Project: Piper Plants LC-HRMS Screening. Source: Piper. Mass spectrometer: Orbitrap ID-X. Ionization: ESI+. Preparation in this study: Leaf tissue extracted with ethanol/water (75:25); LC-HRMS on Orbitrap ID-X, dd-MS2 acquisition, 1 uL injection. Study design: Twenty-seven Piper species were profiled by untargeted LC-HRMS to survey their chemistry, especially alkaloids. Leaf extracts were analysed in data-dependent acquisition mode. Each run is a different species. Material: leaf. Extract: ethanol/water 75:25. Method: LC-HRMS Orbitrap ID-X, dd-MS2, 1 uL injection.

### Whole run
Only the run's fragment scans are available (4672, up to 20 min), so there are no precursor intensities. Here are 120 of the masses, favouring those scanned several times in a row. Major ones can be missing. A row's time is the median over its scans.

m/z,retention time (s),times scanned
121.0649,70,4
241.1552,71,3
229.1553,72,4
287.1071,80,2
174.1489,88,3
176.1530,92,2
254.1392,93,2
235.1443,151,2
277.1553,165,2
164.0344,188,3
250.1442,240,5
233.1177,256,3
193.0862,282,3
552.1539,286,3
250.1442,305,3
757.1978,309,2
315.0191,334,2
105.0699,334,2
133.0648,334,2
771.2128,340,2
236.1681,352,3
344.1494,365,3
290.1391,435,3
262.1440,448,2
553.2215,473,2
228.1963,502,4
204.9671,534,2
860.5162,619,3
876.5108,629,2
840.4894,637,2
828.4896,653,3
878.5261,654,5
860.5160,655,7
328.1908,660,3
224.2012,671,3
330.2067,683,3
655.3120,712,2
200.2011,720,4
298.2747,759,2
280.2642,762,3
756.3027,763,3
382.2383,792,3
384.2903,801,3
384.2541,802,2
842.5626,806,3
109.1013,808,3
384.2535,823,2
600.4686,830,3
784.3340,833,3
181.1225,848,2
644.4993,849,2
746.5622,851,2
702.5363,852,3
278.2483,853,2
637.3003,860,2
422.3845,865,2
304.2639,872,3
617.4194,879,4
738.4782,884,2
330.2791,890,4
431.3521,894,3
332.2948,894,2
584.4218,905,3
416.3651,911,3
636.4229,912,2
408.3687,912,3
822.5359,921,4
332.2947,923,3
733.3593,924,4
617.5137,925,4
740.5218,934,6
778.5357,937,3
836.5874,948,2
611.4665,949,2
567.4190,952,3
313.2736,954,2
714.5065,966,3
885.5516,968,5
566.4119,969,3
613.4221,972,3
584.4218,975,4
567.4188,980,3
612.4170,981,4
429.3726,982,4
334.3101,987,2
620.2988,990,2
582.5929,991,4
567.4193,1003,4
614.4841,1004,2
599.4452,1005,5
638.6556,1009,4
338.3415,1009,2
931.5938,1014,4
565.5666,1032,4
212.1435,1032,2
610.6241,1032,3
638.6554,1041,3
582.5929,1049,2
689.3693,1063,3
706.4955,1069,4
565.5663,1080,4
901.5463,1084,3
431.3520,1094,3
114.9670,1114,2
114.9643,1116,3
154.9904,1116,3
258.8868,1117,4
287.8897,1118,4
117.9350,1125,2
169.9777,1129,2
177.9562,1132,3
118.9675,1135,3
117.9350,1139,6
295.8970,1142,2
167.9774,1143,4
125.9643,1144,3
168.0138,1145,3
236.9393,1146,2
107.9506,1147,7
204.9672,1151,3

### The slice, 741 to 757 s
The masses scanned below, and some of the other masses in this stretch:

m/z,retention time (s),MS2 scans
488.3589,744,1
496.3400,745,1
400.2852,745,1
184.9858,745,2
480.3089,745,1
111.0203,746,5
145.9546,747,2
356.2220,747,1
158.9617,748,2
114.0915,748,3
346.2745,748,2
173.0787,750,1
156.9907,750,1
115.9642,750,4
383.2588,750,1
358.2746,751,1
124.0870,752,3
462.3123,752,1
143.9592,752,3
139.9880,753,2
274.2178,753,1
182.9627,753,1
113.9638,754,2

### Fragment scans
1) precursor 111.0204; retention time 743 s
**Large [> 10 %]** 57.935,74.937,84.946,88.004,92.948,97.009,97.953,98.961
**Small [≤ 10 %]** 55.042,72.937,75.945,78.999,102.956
Reads as inorganic or metal-containing ion. Confidence 0.80.

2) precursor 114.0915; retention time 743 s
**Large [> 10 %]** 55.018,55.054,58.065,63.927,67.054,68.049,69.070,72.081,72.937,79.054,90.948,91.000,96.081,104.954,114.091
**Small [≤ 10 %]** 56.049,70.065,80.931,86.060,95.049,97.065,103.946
Ion C6H12NO+, likely [M+H]+ of C6H11NO; structure open. Confidence 0.79.
Assigned peaks: 55.018 C3H3O+ (C3H9N lost); 55.054 C4H7+ (C2H5NO lost); 56.049 C3H6N+ (C3H6O lost); 58.065 C3H8N+ (C3H4O lost); 67.054 C5H7+ (CH5NO lost); 68.049 C4H6N+ (C2H6O lost); 69.070 C5H9+ (CH3NO lost); 70.065 C4H8N+ (C2H4O lost); 72.081 C4H10N+ (C2H2O lost); 79.054 C6H7+ (H2O + NH3 lost); 86.060 C4H8NO+ (C2H4 lost); 96.081 C6H10N+ (H2O lost); 97.065 C6H9O+ (NH3 lost); 114.091 C6H12NO+ (precursor)
Candidates, with the chance of each: Caprolactam, OC1=NCCCCC1 as [M+H]+: 12%; Aminocaproic acid, NCCCCCC(=O)O as [M+H-H2O]+: 4%; Leucine, CC(C)CC(N)C(=O)O as [M+H-H2O]+: 4%; 3-iminohexan-2-one, CCCC(=N)C(C)=O as [M+H]+: 3%; not listed: 77%

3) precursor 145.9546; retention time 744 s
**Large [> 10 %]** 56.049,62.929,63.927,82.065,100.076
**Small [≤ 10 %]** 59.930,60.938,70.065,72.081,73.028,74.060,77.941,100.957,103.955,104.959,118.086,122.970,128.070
No confident match or formula.

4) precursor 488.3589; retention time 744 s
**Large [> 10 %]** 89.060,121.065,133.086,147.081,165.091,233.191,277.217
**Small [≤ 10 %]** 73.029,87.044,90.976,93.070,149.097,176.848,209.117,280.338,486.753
[M+NH4]+ of C26H46O7, probably CC(C)(C)CC(C)(C)c1ccc(OCCOCCOCCOCCOCCOCCO)cc1. Confidence 0.74.
Assigned peaks: 73.029 C3H5O2+; 87.044 C4H7O2+; 93.070 C7H9+; 121.065 C8H9O+; 147.081 C10H11O+; 149.097 C10H13O+; 165.091 C10H13O2+; 209.117 C12H17O3+; 233.191 C16H25O+
Candidates for C26H46O7 [M+NH4]+, with the chance of each: CC(C)(C)CC(C)(C)c1ccc(OCCOCCOCCOCCOCCOCCO)cc1: 74%; not listed: 26%

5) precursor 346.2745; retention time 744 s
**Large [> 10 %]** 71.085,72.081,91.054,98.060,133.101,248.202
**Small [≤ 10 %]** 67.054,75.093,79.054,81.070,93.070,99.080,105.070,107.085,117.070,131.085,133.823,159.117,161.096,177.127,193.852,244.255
A weak lead: FA 18:4;O amide of pyrrolidine, C22H35NO2, [M+H]+. Confidence 0.64.
Assigned peaks: 67.054 C5H7+; 71.085 C5H11+; 72.081 C4H10N+; 79.054 C6H7+; 81.070 C6H9+; 91.054 C7H7+; 93.070 C7H9+; 98.060 C5H8NO+; 99.080 C6H11O+; 105.070 C8H9+; 107.085 C8H11+; 117.070 C9H9+; 131.085 C10H11+; 133.101 C10H13+; 161.096 C11H13O+; 177.127 C12H17O+

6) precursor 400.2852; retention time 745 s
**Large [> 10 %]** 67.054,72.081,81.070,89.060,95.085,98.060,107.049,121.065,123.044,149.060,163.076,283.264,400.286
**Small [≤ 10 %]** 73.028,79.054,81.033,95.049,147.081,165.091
Ion C25H38NO3+, likely [M+H]+ of C25H37NO3; structure open. Confidence 0.76.
Assigned peaks: 67.054 C5H7+; 72.081 C4H10N+; 73.028 C3H5O2+; 79.054 C6H7+; 81.033 C5H5O+; 81.070 C6H9+; 95.049 C6H7O+; 95.085 C7H11+; 98.060 C5H8NO+; 107.049 C7H7O+; 121.065 C8H9O+; 123.044 C7H7O2+; 147.081 C10H11O+; 149.060 C9H9O2+; 163.076 C10H11O2+; 165.091 C10H13O2+; 400.286 C25H38NO3+ (precursor)
Candidates for C25H37NO3 [M+H]+, with the chance of each: O=C(C=CC=CCCCCCCCCCCc1ccc(O)c(O)c1)N1CCCC1 (in silico): 19%; not listed: 81%

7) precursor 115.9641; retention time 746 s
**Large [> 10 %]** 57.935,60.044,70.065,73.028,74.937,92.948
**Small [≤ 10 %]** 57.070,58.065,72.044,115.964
Probably not a sample metabolite as such: nickel adduct ion, NiC2H4NO+. Confidence 0.86.

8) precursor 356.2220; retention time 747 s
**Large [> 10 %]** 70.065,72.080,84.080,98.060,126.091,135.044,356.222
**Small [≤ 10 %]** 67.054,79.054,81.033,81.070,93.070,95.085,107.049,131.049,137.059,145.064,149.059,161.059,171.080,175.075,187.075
Composition C22H30NO3+; not identified further. Confidence 1.00. Likely class: Benzodioxoles.
Assigned peaks: 70.065 C4H8N+; 72.080 C4H10N+; 81.033 C5H5O+; 84.080 C5H10N+; 98.060 C5H8NO+; 126.091 C7H12NO+; 131.049 C9H7O+; 135.044 C8H7O2+; 161.059 C10H9O2+; 175.075 C11H11O2+; 187.075 C12H11O2+; 356.222 C22H30NO3+ (precursor)

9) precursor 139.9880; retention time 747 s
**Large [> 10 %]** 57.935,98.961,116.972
Reads as inorganic or metal-containing ion. Confidence 0.80.

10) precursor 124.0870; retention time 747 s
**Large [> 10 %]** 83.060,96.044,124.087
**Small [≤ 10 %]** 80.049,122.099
Composition C6H10N3+; not identified further. Confidence 1.00.
Assigned peaks: 80.049 C5H6N+ (CH4N2 lost); 83.060 C4H7N2+ (C2H3N lost); 124.087 C6H10N3+ (precursor)

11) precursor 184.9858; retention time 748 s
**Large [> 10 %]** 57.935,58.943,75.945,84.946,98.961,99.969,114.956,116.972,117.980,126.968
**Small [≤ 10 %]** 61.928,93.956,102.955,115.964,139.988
Reads as inorganic or metal-containing ion. Confidence 0.80.

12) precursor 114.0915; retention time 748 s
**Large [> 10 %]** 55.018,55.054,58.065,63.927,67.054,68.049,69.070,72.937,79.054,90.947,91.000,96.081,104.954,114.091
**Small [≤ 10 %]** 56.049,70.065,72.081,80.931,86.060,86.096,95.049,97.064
Ion C6H12NO+, likely [M+H]+ of C6H11NO; structure open. Confidence 0.79.
Assigned peaks: 55.018 C3H3O+ (C3H9N lost); 55.054 C4H7+ (C2H5NO lost); 56.049 C3H6N+ (C3H6O lost); 58.065 C3H8N+ (C3H4O lost); 67.054 C5H7+ (CH5NO lost); 68.049 C4H6N+ (C2H6O lost); 69.070 C5H9+ (CH3NO lost); 70.065 C4H8N+ (C2H4O lost); 72.081 C4H10N+ (C2H2O lost); 79.054 C6H7+ (H2O + NH3 lost); 86.060 C4H8NO+ (C2H4 lost); 86.096 C5H12N+ (CO lost); 96.081 C6H10N+ (H2O lost); 97.064 C6H9O+ (NH3 lost); 114.091 C6H12NO+ (precursor)
Candidates, with the chance of each: Caprolactam, OC1=NCCCCC1 as [M+H]+: 12%; Aminocaproic acid, NCCCCCC(=O)O as [M+H-H2O]+: 4%; Leucine, CC(C)CC(N)C(=O)O as [M+H-H2O]+: 4%; 3-iminohexan-2-one, CCCC(=N)C(C)=O as [M+H]+: 3%; not listed: 77%

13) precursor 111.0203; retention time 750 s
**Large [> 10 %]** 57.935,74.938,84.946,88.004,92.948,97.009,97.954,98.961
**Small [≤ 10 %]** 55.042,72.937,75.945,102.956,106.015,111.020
Reads as inorganic or metal-containing ion. Confidence 0.80.

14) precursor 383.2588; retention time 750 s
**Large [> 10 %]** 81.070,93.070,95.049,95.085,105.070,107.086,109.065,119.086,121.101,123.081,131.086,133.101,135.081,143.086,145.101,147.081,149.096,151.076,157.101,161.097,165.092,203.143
Level 3: related to the [M+H-H2O]+ ion of terpestacin, CC1=CCC2(C)C(=O)C(O)=C(C(C)CO)C2CC=C(C)C(O)CCC(C)=CCC1, with -H2 (-2.0157 Da). That gives C25H35O3+. Treat the relationship as a lead only.
Assigned peaks: 81.070 C6H9+; 93.070 C7H9+; 95.085 C7H11+; 105.070 C8H9+; 107.086 C8H11+; 119.086 C9H11+; 121.101 C9H13+; 123.081 C8H11O+; 131.086 C10H11+; 133.101 C10H13+; 135.081 C9H11O+; 143.086 C11H11+; 145.101 C11H13+; 147.081 C10H11O+; 149.096 C10H13O+; 151.076 C9H11O2+; 157.101 C12H13+; 161.097 C11H13O+; 203.143 C14H19O+

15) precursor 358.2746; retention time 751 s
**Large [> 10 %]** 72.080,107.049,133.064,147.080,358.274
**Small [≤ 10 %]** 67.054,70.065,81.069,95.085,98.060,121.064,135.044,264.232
Ion C23H36NO2+, likely [M+H]+ of C23H35NO2; structure open. Confidence 0.71.
Assigned peaks: 72.080 C4H10N+; 98.060 C5H8NO+; 107.049 C7H7O+; 133.064 C9H9O+; 135.044 C8H7O2+; 147.080 C10H11O+; 358.274 C23H36NO2+ (precursor)

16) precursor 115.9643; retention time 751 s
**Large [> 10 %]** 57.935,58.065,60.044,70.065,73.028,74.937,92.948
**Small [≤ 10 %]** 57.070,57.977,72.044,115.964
Probably not a sample metabolite as such: nickel adduct ion, NiC2H4NO+. Confidence 0.86.

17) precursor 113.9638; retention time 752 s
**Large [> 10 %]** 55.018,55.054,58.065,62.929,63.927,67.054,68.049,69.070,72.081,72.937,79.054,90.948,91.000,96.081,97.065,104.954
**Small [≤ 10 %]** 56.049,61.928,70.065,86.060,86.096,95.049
Not annotated.

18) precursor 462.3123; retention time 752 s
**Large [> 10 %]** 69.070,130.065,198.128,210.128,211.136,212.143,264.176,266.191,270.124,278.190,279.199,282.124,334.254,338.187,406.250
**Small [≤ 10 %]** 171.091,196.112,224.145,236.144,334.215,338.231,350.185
Tentative: echinulin (C29H39N3O2, [M+H]+), N1C(=O)C(Cc2c(C(C)(C)C=C)[nH]c3c(CC=C(C)C)cc(CC=C(C)C)cc23)NC(=O)C1C, or a close isomer.
Assigned peaks: 130.065 C9H8N+; 171.091 C11H11N2+; 196.112 C14H14N+; 198.128 C14H16N+; 210.128 C15H16N+; 211.136 C15H17N+•; 212.143 C15H18N+; 266.191 C19H24N+; 270.124 C15H16N3O2+; 278.190 C20H24N+; 279.199 C20H25N+•; 282.124 C16H16N3O2+; 334.254 C24H32N+; 338.187 C20H24N3O2+; 350.185 C21H24N3O2+

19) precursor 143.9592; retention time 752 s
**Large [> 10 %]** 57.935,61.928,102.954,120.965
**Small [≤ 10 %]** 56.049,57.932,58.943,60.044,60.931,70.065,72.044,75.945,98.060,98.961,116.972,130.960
Reads as inorganic or metal-containing ion. Confidence 0.80.

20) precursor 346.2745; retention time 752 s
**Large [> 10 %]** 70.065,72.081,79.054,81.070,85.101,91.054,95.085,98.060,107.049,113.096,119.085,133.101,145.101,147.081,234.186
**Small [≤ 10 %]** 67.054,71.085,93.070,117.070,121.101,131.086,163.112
Ion C22H36NO2+, likely [M+H]+ of C22H35NO2; structure open. Confidence 0.73.
Assigned peaks: 67.054 C5H7+; 70.065 C4H8N+; 71.085 C5H11+; 72.081 C4H10N+; 79.054 C6H7+; 81.070 C6H9+; 85.101 C6H13+; 91.054 C7H7+; 93.070 C7H9+; 95.085 C7H11+; 98.060 C5H8NO+; 107.049 C7H7O+; 113.096 C7H13O+; 117.070 C9H9+; 119.085 C9H11+; 121.101 C9H13+; 131.086 C10H11+; 133.101 C10H13+; 145.101 C11H13+; 147.081 C10H11O+; 163.112 C11H15O+

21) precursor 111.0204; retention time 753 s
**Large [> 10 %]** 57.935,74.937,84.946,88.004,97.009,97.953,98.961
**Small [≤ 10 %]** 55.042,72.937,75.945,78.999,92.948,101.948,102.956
Reads as inorganic or metal-containing ion. Confidence 0.80.

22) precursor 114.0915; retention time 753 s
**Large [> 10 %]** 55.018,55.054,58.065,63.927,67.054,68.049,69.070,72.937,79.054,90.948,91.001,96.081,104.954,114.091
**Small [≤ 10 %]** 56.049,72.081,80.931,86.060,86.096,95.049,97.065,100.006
Ion C6H12NO+, likely [M+H]+ of C6H11NO; structure open. Confidence 0.79.
Assigned peaks: 55.018 C3H3O+ (C3H9N lost); 55.054 C4H7+ (C2H5NO lost); 56.049 C3H6N+ (C3H6O lost); 58.065 C3H8N+ (C3H4O lost); 67.054 C5H7+ (CH5NO lost); 68.049 C4H6N+ (C2H6O lost); 69.070 C5H9+ (CH3NO lost); 72.081 C4H10N+ (C2H2O lost); 79.054 C6H7+ (H2O + NH3 lost); 86.060 C4H8NO+ (C2H4 lost); 86.096 C5H12N+ (CO lost); 96.081 C6H10N+ (H2O lost); 97.065 C6H9O+ (NH3 lost); 114.091 C6H12NO+ (precursor)
Candidates, with the chance of each: Caprolactam, OC1=NCCCCC1 as [M+H]+: 12%; Aminocaproic acid, NCCCCCC(=O)O as [M+H-H2O]+: 4%; Leucine, CC(C)CC(N)C(=O)O as [M+H-H2O]+: 4%; 3-iminohexan-2-one, CCCC(=N)C(C)=O as [M+H]+: 3%; not listed: 77%

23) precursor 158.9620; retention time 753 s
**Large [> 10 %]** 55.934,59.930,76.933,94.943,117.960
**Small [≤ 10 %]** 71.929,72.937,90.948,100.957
Reads as salt cluster ion. Confidence 0.80.

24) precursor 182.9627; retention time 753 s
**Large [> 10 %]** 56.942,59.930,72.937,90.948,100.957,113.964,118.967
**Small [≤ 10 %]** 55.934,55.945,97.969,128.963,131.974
Reads as inorganic or metal-containing ion. Confidence 0.80.

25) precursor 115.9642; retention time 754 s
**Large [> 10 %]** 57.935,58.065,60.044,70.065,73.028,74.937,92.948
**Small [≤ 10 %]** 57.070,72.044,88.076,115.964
Probably not a sample metabolite as such: nickel adduct ion, NiC2H4NO+. Confidence 0.86.

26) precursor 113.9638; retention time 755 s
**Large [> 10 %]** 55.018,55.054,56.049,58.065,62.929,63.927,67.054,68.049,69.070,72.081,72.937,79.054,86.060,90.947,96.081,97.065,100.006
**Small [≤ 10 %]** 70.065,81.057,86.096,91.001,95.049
Unknown.

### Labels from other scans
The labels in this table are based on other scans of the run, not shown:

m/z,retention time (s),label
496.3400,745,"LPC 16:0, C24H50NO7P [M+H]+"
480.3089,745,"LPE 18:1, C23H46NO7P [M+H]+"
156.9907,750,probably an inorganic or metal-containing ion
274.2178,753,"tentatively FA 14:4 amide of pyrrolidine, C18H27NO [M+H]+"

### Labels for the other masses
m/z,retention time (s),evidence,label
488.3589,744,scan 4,"likely CC(C)(C)CC(C)(C)c1ccc(OCCOCCOCCOCCOCCOCCO)cc1, C26H46O7 [M+NH4]+, usually a lab contaminant"
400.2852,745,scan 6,probably C25H37NO3 [M+H]+
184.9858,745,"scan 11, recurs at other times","probably an inorganic or metal-containing ion (perhaps background, or a peak's tail)"
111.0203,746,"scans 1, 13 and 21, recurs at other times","probably an inorganic or metal-containing ion (perhaps background, or a peak's tail)"
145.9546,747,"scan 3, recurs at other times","no label (perhaps background, or a peak's tail)"
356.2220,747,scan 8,C22H30NO3+
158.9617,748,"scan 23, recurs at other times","probably a salt cluster ion (perhaps background, or a peak's tail)"
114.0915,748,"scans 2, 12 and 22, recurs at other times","probably C6H11NO [M+H]+ (perhaps background, or a peak's tail)"
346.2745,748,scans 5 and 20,"tentatively FA 18:4;O amide of pyrrolidine, C22H35NO2 [M+H]+"
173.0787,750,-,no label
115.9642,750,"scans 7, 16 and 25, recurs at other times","probably a nickel adduct ion (perhaps background, or a peak's tail)"
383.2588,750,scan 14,C25H35O3+
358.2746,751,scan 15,probably C23H35NO2 [M+H]+
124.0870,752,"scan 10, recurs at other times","C6H10N3+ (perhaps background, or a peak's tail)"
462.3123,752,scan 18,"tentatively echinulin or an isomer, C29H39N3O2 [M+H]+"
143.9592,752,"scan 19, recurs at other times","probably an inorganic or metal-containing ion (perhaps background, or a peak's tail)"
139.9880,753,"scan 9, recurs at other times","probably an inorganic or metal-containing ion (perhaps background, or a peak's tail)"
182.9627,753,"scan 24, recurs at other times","probably an inorganic or metal-containing ion (perhaps background, or a peak's tail)"
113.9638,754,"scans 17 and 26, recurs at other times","no label (perhaps background, or a peak's tail)"